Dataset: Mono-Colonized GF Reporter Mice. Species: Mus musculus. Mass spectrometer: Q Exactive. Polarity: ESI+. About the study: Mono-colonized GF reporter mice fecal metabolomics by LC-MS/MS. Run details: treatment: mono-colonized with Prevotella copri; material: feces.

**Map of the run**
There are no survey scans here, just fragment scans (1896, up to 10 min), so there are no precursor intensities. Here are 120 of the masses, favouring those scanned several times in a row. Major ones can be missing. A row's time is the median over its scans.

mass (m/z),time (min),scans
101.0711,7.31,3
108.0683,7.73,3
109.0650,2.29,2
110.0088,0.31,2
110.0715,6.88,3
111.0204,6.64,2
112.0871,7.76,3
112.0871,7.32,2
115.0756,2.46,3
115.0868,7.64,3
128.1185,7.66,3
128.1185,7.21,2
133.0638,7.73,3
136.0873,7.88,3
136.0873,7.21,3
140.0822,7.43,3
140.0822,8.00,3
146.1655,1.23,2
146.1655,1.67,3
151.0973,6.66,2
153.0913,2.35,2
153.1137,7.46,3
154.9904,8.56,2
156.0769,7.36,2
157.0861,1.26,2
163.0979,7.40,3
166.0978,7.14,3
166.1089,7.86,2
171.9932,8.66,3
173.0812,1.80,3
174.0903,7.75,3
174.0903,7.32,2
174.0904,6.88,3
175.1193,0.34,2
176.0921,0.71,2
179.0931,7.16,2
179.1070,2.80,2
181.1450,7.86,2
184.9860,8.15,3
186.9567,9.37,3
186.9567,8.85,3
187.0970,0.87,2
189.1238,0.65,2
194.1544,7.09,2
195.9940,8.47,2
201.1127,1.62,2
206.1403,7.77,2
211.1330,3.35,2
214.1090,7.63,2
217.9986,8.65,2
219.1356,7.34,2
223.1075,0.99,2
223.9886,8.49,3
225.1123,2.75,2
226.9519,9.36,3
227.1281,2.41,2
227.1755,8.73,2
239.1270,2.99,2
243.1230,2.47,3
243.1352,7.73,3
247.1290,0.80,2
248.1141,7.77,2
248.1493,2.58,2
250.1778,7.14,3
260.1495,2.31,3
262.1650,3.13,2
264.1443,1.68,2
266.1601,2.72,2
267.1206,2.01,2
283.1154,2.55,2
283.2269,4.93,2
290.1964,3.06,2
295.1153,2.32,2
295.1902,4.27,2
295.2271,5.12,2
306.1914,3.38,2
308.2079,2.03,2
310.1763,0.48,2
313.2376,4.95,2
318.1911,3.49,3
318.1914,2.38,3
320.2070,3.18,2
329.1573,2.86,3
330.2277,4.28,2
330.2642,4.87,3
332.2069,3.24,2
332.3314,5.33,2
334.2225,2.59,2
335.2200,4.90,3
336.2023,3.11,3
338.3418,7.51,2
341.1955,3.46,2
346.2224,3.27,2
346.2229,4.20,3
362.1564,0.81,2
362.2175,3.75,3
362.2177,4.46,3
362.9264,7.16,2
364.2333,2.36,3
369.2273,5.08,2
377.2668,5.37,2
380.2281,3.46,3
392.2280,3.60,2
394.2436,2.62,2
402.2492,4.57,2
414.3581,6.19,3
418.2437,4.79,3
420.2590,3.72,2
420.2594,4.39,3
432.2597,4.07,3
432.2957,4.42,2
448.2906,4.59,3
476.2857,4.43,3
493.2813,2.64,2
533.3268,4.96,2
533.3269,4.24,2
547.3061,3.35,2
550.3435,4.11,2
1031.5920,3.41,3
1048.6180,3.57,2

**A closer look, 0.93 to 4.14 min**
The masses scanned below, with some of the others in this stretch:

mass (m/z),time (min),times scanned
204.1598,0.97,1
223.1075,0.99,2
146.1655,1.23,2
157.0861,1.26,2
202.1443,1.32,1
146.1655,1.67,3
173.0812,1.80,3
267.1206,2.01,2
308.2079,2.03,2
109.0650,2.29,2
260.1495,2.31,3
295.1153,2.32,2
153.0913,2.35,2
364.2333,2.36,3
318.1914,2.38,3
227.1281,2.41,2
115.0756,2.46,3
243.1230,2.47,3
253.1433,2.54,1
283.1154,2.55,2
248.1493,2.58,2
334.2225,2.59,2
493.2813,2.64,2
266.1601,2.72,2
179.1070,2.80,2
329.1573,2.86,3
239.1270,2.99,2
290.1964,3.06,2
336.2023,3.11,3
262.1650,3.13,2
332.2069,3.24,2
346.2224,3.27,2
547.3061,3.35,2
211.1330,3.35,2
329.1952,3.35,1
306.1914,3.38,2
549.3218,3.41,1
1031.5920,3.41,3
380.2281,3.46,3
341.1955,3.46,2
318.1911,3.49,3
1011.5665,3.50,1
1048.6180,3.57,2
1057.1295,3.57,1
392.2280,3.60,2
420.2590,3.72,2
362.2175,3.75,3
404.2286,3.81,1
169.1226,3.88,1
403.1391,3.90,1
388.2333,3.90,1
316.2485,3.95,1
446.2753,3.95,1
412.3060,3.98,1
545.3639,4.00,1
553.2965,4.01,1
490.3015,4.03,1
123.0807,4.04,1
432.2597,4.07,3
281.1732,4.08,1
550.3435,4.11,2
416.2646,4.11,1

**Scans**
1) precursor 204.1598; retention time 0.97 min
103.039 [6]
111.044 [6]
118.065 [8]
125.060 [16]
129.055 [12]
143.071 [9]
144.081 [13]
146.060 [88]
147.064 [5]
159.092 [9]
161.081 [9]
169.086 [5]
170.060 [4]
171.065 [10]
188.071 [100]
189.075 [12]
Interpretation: Ion formula probably C10H22NO3+. This spectrum alone may not be enough to confirm it. Some main peaks are unassigned, so the spectrum may be mixed.

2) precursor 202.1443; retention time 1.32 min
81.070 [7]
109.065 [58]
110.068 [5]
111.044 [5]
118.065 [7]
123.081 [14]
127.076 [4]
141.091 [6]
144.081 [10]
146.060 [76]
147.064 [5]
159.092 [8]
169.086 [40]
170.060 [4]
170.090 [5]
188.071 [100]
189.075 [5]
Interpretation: Ion formula probably C10H20NO3+. Some main peaks are unassigned, so the spectrum may be mixed.

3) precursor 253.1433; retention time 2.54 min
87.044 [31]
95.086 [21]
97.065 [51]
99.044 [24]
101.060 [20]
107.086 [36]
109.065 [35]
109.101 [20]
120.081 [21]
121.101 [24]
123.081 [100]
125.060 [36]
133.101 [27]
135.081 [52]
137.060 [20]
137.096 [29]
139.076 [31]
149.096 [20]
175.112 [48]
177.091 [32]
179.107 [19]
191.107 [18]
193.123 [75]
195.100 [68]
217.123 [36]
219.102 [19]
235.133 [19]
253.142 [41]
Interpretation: Mass differences fit H2O to 235.133, 2 H2O to 217.123, C2H4O2 to 193.123, C6H10O4 to 107.086. By mass alone: 149.096 C10H13O+, 137.096 C9H13O+, 135.081 C9H11O+, 133.101 C10H13+, 125.060 C7H9O2+, 120.081 C8H10N+, 109.101 C8H13+, 109.065 C7H9O+, 107.086 C8H11+, 101.060 C5H9O2+, 99.044 C5H7O2+, 97.065 C6H9O+, 95.086 C7H11+, 87.044 C4H7O2+. Often a marker: 120.081 (phenylalanine immonium); isomers are possible.

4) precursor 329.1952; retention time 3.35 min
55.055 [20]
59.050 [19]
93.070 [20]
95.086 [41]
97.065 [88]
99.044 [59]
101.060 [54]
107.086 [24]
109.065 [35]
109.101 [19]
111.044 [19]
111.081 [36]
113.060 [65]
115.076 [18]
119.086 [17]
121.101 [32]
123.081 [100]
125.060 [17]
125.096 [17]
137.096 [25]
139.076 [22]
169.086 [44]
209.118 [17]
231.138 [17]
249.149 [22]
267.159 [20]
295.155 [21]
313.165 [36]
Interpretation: Ion formula probably C17H29O6+. This spectrum alone may not be enough to confirm it. (p = 0.66).
Annotated peaks:
  55.055 C4H7+
  59.050 C3H7O+
  93.070 C7H9+
  95.086 C7H11+
  97.065 C6H9O+
  99.044 C5H7O2+
  101.060 C5H9O2+
  107.086 C8H11+
  109.065 C7H9O+
  109.101 C8H13+
  111.044 C6H7O2+
  111.081 C7H11O+
  113.060 C6H9O2+
  115.076 C6H11O2+
  119.086 C9H11+
  125.060 C7H9O2+
  125.096 C8H13O+
  137.096 C9H13O+
  139.076 C8H11O2+
  169.086 C9H13O3+
  209.118 C12H17O3+
  231.138 C15H19O2+
  249.149 C15H21O3+
  267.159 C15H23O4+
  295.155 C16H23O5+
  313.165 C16H25O6+

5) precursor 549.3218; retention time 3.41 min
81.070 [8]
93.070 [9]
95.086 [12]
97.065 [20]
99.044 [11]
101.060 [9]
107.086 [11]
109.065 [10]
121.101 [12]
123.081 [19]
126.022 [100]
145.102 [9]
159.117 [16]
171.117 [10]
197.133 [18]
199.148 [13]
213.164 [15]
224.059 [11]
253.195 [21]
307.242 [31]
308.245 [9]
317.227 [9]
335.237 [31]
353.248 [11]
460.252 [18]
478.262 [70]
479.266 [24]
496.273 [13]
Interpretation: Ion C26H49N2O8S+, likely [M+NH4]+ of C26H45NO8S; structure open. (p = 0.70). Class: Steroids and steroid derivatives.
Annotated peaks:
  81.070 C6H9+
  93.070 C7H9+
  95.086 C7H11+
  97.065 C6H9O+
  99.044 C5H7O2+
  101.060 C5H9O2+
  107.086 C8H11+
  109.065 C7H9O+
  126.022 C2H8NO3S+
  145.102 C11H13+
  159.117 C12H15+
  171.117 C13H15+
  197.133 C15H17+
  199.148 C15H19+
  213.164 C16H21+
  224.059 C7H14NO5S+
  253.195 C19H25+
  317.227 C16H33N2O2S+
  460.252 C26H38NO4S+
  478.262 C26H40NO5S+
  496.273 C26H42NO6S+
Possible structures for C26H45NO8S [M+NH4]+ (probability):
  CC(CC(O)C(=O)NCCS(=O)(=O)O)C1CCC2C3C(O)CC4CC(O)CCC4(C)C3CC(O)C12C, p=11%
  CC(CC(O)C(=O)NCCS(=O)(=O)O)C1CC(O)C2C3C(O)CC4CC(O)CCC4(C)C3CCC12C, p=3%
  none of these, p=86%

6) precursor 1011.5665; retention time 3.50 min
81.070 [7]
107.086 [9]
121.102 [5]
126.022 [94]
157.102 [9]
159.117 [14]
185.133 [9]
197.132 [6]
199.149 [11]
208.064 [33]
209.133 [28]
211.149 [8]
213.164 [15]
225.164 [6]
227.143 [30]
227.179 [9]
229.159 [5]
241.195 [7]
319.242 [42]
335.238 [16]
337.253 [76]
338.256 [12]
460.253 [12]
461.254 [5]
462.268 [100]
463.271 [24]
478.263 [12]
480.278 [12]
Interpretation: By mass alone: 159.117 C12H15+, 157.102 C12H13+, 107.086 C8H11+, 81.070 C6H9+.

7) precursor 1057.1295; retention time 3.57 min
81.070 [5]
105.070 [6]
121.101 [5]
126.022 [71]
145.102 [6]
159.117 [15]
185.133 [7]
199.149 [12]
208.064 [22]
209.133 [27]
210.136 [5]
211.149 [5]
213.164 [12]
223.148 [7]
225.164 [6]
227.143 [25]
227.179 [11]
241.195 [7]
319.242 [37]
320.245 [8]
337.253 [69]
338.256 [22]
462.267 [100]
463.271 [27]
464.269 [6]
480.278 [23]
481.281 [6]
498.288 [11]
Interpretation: By mass alone: 159.117 C12H15+, 145.102 C11H13+, 105.070 C8H9+.

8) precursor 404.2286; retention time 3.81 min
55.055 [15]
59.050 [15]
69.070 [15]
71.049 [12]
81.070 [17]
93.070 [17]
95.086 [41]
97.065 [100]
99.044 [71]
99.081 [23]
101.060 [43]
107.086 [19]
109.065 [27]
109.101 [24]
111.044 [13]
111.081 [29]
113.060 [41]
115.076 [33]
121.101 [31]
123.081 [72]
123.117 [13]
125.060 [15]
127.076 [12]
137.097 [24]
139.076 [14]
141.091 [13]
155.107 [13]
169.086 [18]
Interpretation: Ion C19H34NO8+, likely [M+NH4]+ of C19H30O8; structure open. (p = 0.87).
Annotated peaks:
  55.055 C4H7+
  59.050 C3H7O+
  69.070 C5H9+
  71.049 C4H7O+
  81.070 C6H9+
  93.070 C7H9+
  95.086 C7H11+
  97.065 C6H9O+
  99.044 C5H7O2+
  99.081 C6H11O+
  101.060 C5H9O2+
  107.086 C8H11+
  109.065 C7H9O+
  109.101 C8H13+
  111.044 C6H7O2+
  111.081 C7H11O+
  113.060 C6H9O2+
  115.076 C6H11O2+
  123.117 C9H15+
  125.060 C7H9O2+
  127.076 C7H11O2+
  137.097 C9H13O+
  139.076 C8H11O2+
  141.091 C8H13O2+
  155.107 C9H15O2+
  169.086 C9H13O3+

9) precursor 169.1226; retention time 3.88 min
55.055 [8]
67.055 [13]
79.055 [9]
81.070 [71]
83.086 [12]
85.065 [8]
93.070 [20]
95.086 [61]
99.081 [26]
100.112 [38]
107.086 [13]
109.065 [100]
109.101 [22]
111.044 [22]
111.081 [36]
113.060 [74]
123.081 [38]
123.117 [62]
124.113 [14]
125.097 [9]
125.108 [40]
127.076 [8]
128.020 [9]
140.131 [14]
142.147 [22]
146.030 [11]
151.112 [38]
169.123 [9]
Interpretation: Ion formula C10H17O2+; adduct and structure open. (p = 1.00).
Annotated peaks:
  55.055 C4H7+
  67.055 C5H7+
  79.055 C6H7+
  81.070 C6H9+
  83.086 C6H11+
  85.065 C5H9O+
  93.070 C7H9+
  95.086 C7H11+
  99.081 C6H11O+
  107.086 C8H11+
  109.065 C7H9O+
  109.101 C8H13+
  111.044 C6H7O2+
  111.081 C7H11O+
  113.060 C6H9O2+
  123.117 C9H15+
  125.097 C8H13O+
  127.076 C7H11O2+
  151.112 C10H15O+
  169.123 precursor

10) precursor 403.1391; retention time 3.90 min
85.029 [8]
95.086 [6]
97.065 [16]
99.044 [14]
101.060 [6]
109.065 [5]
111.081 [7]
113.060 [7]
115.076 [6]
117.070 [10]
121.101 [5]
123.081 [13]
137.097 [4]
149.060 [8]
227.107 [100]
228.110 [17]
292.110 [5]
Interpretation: Ion C21H23O8+, likely [M+H]+ of C21H22O8; structure open. (p = 0.82).
Annotated peaks:
  85.029 C4H5O2+
  95.086 C7H11+
  97.065 C6H9O+
  99.044 C5H7O2+
  101.060 C5H9O2+
  109.065 C7H9O+
  111.081 C7H11O+
  113.060 C6H9O2+
  115.076 C6H11O2+
  117.070 C9H9+
  137.097 C9H13O+
  149.060 C9H9O2+
  227.107 C15H15O2+

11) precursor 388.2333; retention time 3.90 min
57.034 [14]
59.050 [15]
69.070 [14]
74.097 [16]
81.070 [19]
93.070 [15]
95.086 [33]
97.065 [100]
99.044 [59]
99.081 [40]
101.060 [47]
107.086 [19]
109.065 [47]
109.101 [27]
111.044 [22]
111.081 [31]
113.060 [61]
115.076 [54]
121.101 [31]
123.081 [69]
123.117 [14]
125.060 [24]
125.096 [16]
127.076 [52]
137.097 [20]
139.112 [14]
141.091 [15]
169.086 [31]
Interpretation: Ion formula probably C19H34NO7+. (p = 0.80).
Annotated peaks:
  57.034 C3H5O+
  59.050 C3H7O+
  69.070 C5H9+
  81.070 C6H9+
  93.070 C7H9+
  95.086 C7H11+
  97.065 C6H9O+
  99.044 C5H7O2+
  99.081 C6H11O+
  101.060 C5H9O2+
  107.086 C8H11+
  109.065 C7H9O+
  109.101 C8H13+
  111.044 C6H7O2+
  111.081 C7H11O+
  113.060 C6H9O2+
  115.076 C6H11O2+
  123.117 C9H15+
  125.060 C7H9O2+
  125.096 C8H13O+
  127.076 C7H11O2+
  137.097 C9H13O+
  139.112 C9H15O+
  141.091 C8H13O2+
  169.086 C9H13O3+

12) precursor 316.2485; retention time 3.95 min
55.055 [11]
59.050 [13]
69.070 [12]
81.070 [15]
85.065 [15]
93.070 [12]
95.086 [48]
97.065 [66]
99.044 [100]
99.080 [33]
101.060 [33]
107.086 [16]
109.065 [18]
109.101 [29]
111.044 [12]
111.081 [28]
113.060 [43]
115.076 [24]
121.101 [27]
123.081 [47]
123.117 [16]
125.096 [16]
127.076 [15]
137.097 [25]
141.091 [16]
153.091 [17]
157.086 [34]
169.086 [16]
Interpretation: Ion C17H34NO4+, likely [M+NH4]+ of C17H30O4; structure open. (p = 0.80).
Annotated peaks:
  55.055 C4H7+
  59.050 C3H7O+
  69.070 C5H9+
  81.070 C6H9+
  85.065 C5H9O+
  93.070 C7H9+
  95.086 C7H11+
  97.065 C6H9O+
  99.044 C5H7O2+
  99.080 C6H11O+
  101.060 C5H9O2+
  107.086 C8H11+
  109.065 C7H9O+
  109.101 C8H13+
  111.044 C6H7O2+
  111.081 C7H11O+
  113.060 C6H9O2+
  115.076 C6H11O2+
  123.117 C9H15+
  125.096 C8H13O+
  127.076 C7H11O2+
  137.097 C9H13O+
  141.091 C8H13O2+
  153.091 C9H13O2+
  157.086 C8H13O3+
  169.086 C9H13O3+

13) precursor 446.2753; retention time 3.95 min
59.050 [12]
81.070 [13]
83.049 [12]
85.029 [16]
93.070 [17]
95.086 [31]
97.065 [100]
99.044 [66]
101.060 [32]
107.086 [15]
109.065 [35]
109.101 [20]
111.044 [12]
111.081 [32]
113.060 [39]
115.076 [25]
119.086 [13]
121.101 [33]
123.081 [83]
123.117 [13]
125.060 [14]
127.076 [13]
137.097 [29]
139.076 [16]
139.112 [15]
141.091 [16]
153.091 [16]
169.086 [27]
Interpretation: Ion C22H40NO8+, likely [M+NH4]+ of C22H36O8; structure open. (p = 0.76).
Annotated peaks:
  59.050 C3H7O+
  81.070 C6H9+
  83.049 C5H7O+
  85.029 C4H5O2+
  93.070 C7H9+
  95.086 C7H11+
  97.065 C6H9O+
  99.044 C5H7O2+
  101.060 C5H9O2+
  107.086 C8H11+
  109.065 C7H9O+
  109.101 C8H13+
  111.044 C6H7O2+
  111.081 C7H11O+
  113.060 C6H9O2+
  115.076 C6H11O2+
  119.086 C9H11+
  123.117 C9H15+
  125.060 C7H9O2+
  127.076 C7H11O2+
  137.097 C9H13O+
  139.076 C8H11O2+
  139.112 C9H15O+
  141.091 C8H13O2+
  153.091 C9H13O2+
  169.086 C9H13O3+

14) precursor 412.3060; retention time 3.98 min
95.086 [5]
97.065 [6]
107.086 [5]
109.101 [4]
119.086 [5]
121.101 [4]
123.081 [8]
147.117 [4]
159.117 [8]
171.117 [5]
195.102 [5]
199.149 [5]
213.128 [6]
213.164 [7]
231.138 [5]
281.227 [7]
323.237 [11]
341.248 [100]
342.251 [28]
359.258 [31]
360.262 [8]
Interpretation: Tentatively Norcholic acid, CC(CC(=O)O)C1CCC2C3C(O)CC4CC(O)CCC4(C)C3CC(O)C12C (C23H38O5, [M+NH4]+). (p = 0.53). Class: Steroids and steroid derivatives.
Annotated peaks:
  95.086 C7H11+
  97.065 C6H9O+
  107.086 C8H11+
  109.101 C8H13+
  119.086 C9H11+
  147.117 C11H15+
  159.117 C12H15+
  171.117 C13H15+
  195.102 C11H15O3+
  199.149 C15H19+
  213.128 C15H17O+
  213.164 C16H21+
  281.227 C21H29+
  323.237 C23H31O+
  341.248 C23H33O2+
  359.258 C23H35O3+
Possible structures for C23H38O5 [M+NH4]+ (probability):
  Norcholic acid, CC(CC(=O)O)C1CCC2C3C(O)CC4CC(O)CCC4(C)C3CC(O)C12C, p=53%
  CC(CCC(=O)O)C1CCC2C1C(O)CC1C2C(O)CC2CC(O)CCC21C, p=8%
  CC(CCC(=O)O)C1CCC2C3C(O)CC4CC(O)CCC4C3CC(O)C12C, p=5%
  Noravicholic acid, CC(CC(=O)O)C1C(O)CC2C3C(O)CC4CC(O)CCC4(C)C3CCC21C, p=4%
  CC(CCC(=O)O)C1C(O)CC2C1CCC1C2C(O)CC2CC(O)CCC21C, p=4%
  none of these, p=26%

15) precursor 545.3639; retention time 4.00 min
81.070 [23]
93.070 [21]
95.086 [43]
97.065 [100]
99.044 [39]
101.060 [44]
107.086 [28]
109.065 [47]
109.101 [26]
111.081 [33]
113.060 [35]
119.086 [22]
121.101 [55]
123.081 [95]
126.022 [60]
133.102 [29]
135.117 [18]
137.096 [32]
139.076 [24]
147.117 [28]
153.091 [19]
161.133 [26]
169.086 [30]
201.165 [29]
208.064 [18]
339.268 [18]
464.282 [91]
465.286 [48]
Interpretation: Ion C28H53N2O6S+, likely [M+NH4]+ of C28H49NO6S; structure open. (p = 0.82). Class: Steroids and steroid derivatives. A better scan would help confirm this.
Annotated peaks:
  81.070 C6H9+
  93.070 C7H9+
  95.086 C7H11+
  97.065 C6H9O+
  99.044 C5H7O2+
  101.060 C5H9O2+
  107.086 C8H11+
  109.065 C7H9O+
  109.101 C8H13+
  111.081 C7H11O+
  113.060 C6H9O2+
  119.086 C9H11+
  126.022 C2H8NO3S+
  133.102 C10H13+
  135.117 C10H15+
  137.096 C9H13O+
  139.076 C8H11O2+
  147.117 C11H15+
  153.091 C9H13O2+
  161.133 C12H17+
  169.086 C9H13O3+
  201.165 C15H21+
  208.064 C7H14NO4S+
  464.282 C26H42NO4S+
Possible structures for C28H49NO6S [M+NH4]+ (probability):
  CCOC1CCC2(C)C(C1)CC(O)C1C2CCC2(C)C(C(C)CCC(=O)NCCS(=O)(=O)O)CCC12, p=6%
  CCOC1CC2CC(O)CCC2(C)C2CCC3(C)C(C(C)CCC(=O)NCCS(=O)(=O)O)CCC3C12, p=5%
  CCOS(=O)(=O)CCNC(=O)CCC(C)C1CCC2C3C(O)CC4CC(O)CCC4(C)C3CCC12C, p=4%
  COC1CCC2(C)C(C1)CC(OC)C1C2CCC2(C)C(C(C)CCC(=O)NCCS(=O)(=O)O)CCC12, p=3%
  none of these, p=82%

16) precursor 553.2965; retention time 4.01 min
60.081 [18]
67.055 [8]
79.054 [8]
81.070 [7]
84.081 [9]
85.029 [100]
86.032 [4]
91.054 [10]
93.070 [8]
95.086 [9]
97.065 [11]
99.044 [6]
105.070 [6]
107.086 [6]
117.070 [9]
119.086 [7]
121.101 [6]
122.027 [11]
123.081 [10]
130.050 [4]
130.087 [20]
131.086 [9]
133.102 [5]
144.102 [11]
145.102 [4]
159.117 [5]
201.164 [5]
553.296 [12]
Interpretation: Tentative formulas, best first: C24H45N2O12+ 0.28. By mass alone: 159.117 C12H15+, 144.102 C7H14NO2+, 133.102 C10H13+, 131.086 C10H11+, 130.087 C6H12NO2+, 119.086 C9H11+, 117.070 C9H9+, 107.086 C8H11+, 105.070 C8H9+, 99.044 C5H7O2+, 97.065 C6H9O+, 95.086 C7H11+, 93.070 C7H9+, 91.054 C7H7+, 85.029 C4H5O2+, 84.081 C5H10N+, 81.070 C6H9+, 79.054 C6H7+, 67.055 C5H7+, 60.081 C3H10N+. Often a marker: 85.029 (the acylcarnitine marker); isomers are possible.

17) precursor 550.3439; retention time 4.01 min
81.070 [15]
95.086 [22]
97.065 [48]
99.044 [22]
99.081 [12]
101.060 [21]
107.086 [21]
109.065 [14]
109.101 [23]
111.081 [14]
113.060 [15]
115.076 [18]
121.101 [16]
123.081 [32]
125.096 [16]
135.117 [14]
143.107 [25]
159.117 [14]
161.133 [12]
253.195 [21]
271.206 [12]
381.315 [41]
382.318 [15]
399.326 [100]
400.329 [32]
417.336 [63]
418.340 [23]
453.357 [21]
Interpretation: Ion C27H52NO8S+, likely [M+NH4]+ of C27H48O8S; structure open. A better scan would help confirm this. (p = 0.79).
Annotated peaks:
  81.070 C6H9+
  95.086 C7H11+
  97.065 C6H9O+
  99.044 C5H7O2+
  99.081 C6H11O+
  101.060 C5H9O2+
  107.086 C8H11+
  109.065 C7H9O+
  109.101 C8H13+
  111.081 C7H11O+
  113.060 C6H9O2+
  115.076 C6H11O2+
  125.096 C8H13O+
  135.117 C10H15+
  143.107 C8H15O2+
  159.117 C12H15+
  161.133 C12H17+
  253.195 C19H25+
  271.206 C19H27O+
  453.357 C27H49O5+

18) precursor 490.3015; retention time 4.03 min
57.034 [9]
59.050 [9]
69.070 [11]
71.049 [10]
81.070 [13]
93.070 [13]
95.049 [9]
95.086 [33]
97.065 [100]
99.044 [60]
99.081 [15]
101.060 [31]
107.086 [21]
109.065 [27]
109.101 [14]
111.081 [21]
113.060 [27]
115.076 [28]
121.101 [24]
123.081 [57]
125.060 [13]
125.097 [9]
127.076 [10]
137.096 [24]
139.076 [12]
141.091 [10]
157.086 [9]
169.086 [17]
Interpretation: Ion formula probably C24H44NO9+. (p = 0.87).
Annotated peaks:
  57.034 C3H5O+
  59.050 C3H7O+
  69.070 C5H9+
  71.049 C4H7O+
  81.070 C6H9+
  93.070 C7H9+
  95.049 C6H7O+
  95.086 C7H11+
  97.065 C6H9O+
  99.044 C5H7O2+
  99.081 C6H11O+
  101.060 C5H9O2+
  107.086 C8H11+
  109.065 C7H9O+
  109.101 C8H13+
  111.081 C7H11O+
  113.060 C6H9O2+
  115.076 C6H11O2+
  125.060 C7H9O2+
  125.097 C8H13O+
  127.076 C7H11O2+
  137.096 C9H13O+
  139.076 C8H11O2+
  141.091 C8H13O2+
  157.086 C8H13O3+
  169.086 C9H13O3+

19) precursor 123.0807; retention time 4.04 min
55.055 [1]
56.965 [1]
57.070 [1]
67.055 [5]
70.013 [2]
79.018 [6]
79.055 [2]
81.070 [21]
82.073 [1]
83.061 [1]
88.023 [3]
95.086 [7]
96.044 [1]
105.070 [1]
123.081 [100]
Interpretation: Ion C8H11O+, likely [M+H]+ of C8H10O; structure open. (p = 0.83).
Annotated peaks:
  55.055 C4H7+
  57.070 C4H9+
  67.055 C5H7+
  79.018 C5H3O+
  79.055 C6H7+
  81.070 C6H9+
  95.086 C7H11+
  105.070 C8H9+

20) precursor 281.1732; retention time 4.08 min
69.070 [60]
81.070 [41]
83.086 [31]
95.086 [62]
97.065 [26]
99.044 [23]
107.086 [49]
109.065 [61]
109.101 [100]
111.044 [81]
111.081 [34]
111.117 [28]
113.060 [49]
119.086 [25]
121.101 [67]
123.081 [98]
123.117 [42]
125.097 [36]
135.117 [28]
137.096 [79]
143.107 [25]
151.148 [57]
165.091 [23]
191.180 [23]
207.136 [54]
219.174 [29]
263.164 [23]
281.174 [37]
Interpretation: Ion formula probably C14H26NaO4+. This spectrum alone may not be enough to confirm it. (p = 0.59).
Annotated peaks:
  69.070 C5H9+
  81.070 C6H9+
  83.086 C6H11+
  95.086 C7H11+
  97.065 C6H9O+
  99.044 C5H7O2+
  107.086 C8H11+
  109.065 C7H9O+
  109.101 C8H13+
  111.044 C6H7O2+
  111.081 C7H11O+
  111.117 C8H15+
  113.060 C6H9O2+
  119.086 C9H11+
  123.117 C9H15+
  125.097 C8H13O+
  135.117 C10H15+
  137.096 C9H13O+
  143.107 C8H15O2+
  151.148 C11H19+
  207.136 C11H20NaO2+
  281.174 precursor

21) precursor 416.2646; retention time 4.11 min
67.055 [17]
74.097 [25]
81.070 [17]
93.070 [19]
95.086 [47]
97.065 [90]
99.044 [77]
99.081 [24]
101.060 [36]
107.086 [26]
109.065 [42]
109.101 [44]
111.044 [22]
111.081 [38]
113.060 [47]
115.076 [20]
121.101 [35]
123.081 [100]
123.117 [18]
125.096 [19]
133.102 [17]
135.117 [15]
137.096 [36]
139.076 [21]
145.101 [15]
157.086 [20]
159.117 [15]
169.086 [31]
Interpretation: Ion formula probably C21H38NO7+. (p = 0.82).
Annotated peaks:
  67.055 C5H7+
  81.070 C6H9+
  93.070 C7H9+
  95.086 C7H11+
  97.065 C6H9O+
  99.044 C5H7O2+
  99.081 C6H11O+
  101.060 C5H9O2+
  107.086 C8H11+
  109.065 C7H9O+
  109.101 C8H13+
  111.044 C6H7O2+
  111.081 C7H11O+
  113.060 C6H9O2+
  115.076 C6H11O2+
  123.117 C9H15+
  125.096 C8H13O+
  133.102 C10H13+
  135.117 C10H15+
  137.096 C9H13O+
  139.076 C8H11O2+
  145.101 C11H13+
  157.086 C8H13O3+
  159.117 C12H15+
  169.086 C9H13O3+

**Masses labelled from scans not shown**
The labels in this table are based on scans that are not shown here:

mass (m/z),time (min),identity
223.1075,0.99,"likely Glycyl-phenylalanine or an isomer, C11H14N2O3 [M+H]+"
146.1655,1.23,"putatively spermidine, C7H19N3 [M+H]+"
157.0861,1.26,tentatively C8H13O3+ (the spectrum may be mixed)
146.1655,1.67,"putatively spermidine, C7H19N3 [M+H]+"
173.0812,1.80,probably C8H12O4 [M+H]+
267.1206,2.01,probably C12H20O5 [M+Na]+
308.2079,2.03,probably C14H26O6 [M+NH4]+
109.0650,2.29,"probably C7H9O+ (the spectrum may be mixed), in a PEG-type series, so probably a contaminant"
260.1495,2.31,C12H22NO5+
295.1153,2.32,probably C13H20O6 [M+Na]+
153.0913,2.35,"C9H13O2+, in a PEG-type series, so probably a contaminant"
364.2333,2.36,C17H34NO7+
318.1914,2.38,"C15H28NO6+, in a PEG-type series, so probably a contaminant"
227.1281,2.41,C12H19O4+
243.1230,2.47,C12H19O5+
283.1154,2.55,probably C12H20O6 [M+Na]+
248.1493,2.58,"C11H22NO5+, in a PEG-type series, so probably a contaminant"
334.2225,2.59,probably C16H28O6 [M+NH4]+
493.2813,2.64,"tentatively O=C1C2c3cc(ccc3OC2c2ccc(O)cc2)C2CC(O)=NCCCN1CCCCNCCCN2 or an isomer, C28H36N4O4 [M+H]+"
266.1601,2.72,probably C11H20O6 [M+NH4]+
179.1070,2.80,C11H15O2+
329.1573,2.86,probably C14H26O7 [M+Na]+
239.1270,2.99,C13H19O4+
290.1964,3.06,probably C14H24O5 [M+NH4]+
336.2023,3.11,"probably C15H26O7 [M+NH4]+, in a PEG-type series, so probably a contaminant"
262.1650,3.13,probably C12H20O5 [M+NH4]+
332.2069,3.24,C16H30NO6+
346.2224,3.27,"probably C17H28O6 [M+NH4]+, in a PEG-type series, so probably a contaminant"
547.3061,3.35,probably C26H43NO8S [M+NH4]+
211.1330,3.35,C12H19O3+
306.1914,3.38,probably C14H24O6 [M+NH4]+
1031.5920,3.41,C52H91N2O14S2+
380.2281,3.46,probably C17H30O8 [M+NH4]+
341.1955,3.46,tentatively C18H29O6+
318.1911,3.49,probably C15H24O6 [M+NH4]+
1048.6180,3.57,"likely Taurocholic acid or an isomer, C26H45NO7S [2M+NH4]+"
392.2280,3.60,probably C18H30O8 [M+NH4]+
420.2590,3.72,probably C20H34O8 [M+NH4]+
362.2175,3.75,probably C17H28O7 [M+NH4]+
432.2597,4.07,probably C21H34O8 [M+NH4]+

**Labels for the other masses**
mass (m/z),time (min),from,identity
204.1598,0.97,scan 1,tentatively C10H22NO3+ (the spectrum may be mixed)
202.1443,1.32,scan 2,tentatively C10H20NO3+ (the spectrum may be mixed)
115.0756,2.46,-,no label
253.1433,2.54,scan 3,no label
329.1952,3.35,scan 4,"tentatively C17H29O6+, in a PEG-type series, so probably a contaminant"
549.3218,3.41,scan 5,probably C26H45NO8S [M+NH4]+
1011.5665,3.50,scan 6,no label
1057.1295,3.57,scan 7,no label
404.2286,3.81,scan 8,probably C19H30O8 [M+NH4]+
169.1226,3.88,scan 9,C10H17O2+
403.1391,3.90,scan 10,probably C21H22O8 [M+H]+
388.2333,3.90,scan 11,tentatively C19H34NO7+
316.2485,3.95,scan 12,probably C17H30O4 [M+NH4]+
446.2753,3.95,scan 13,probably C22H36O8 [M+NH4]+
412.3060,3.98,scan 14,"tentatively Norcholic acid, C23H38O5 [M+NH4]+"
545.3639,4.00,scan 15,probably C28H49NO6S [M+NH4]+
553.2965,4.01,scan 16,no label
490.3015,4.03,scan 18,tentatively C24H44NO9+
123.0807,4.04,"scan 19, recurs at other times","probably C8H10O [M+H]+ (perhaps background, or a peak's tail)"
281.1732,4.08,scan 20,tentatively C14H26NaO4+
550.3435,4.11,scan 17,probably C27H48O8S [M+NH4]+
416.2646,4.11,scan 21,tentatively C21H38NO7+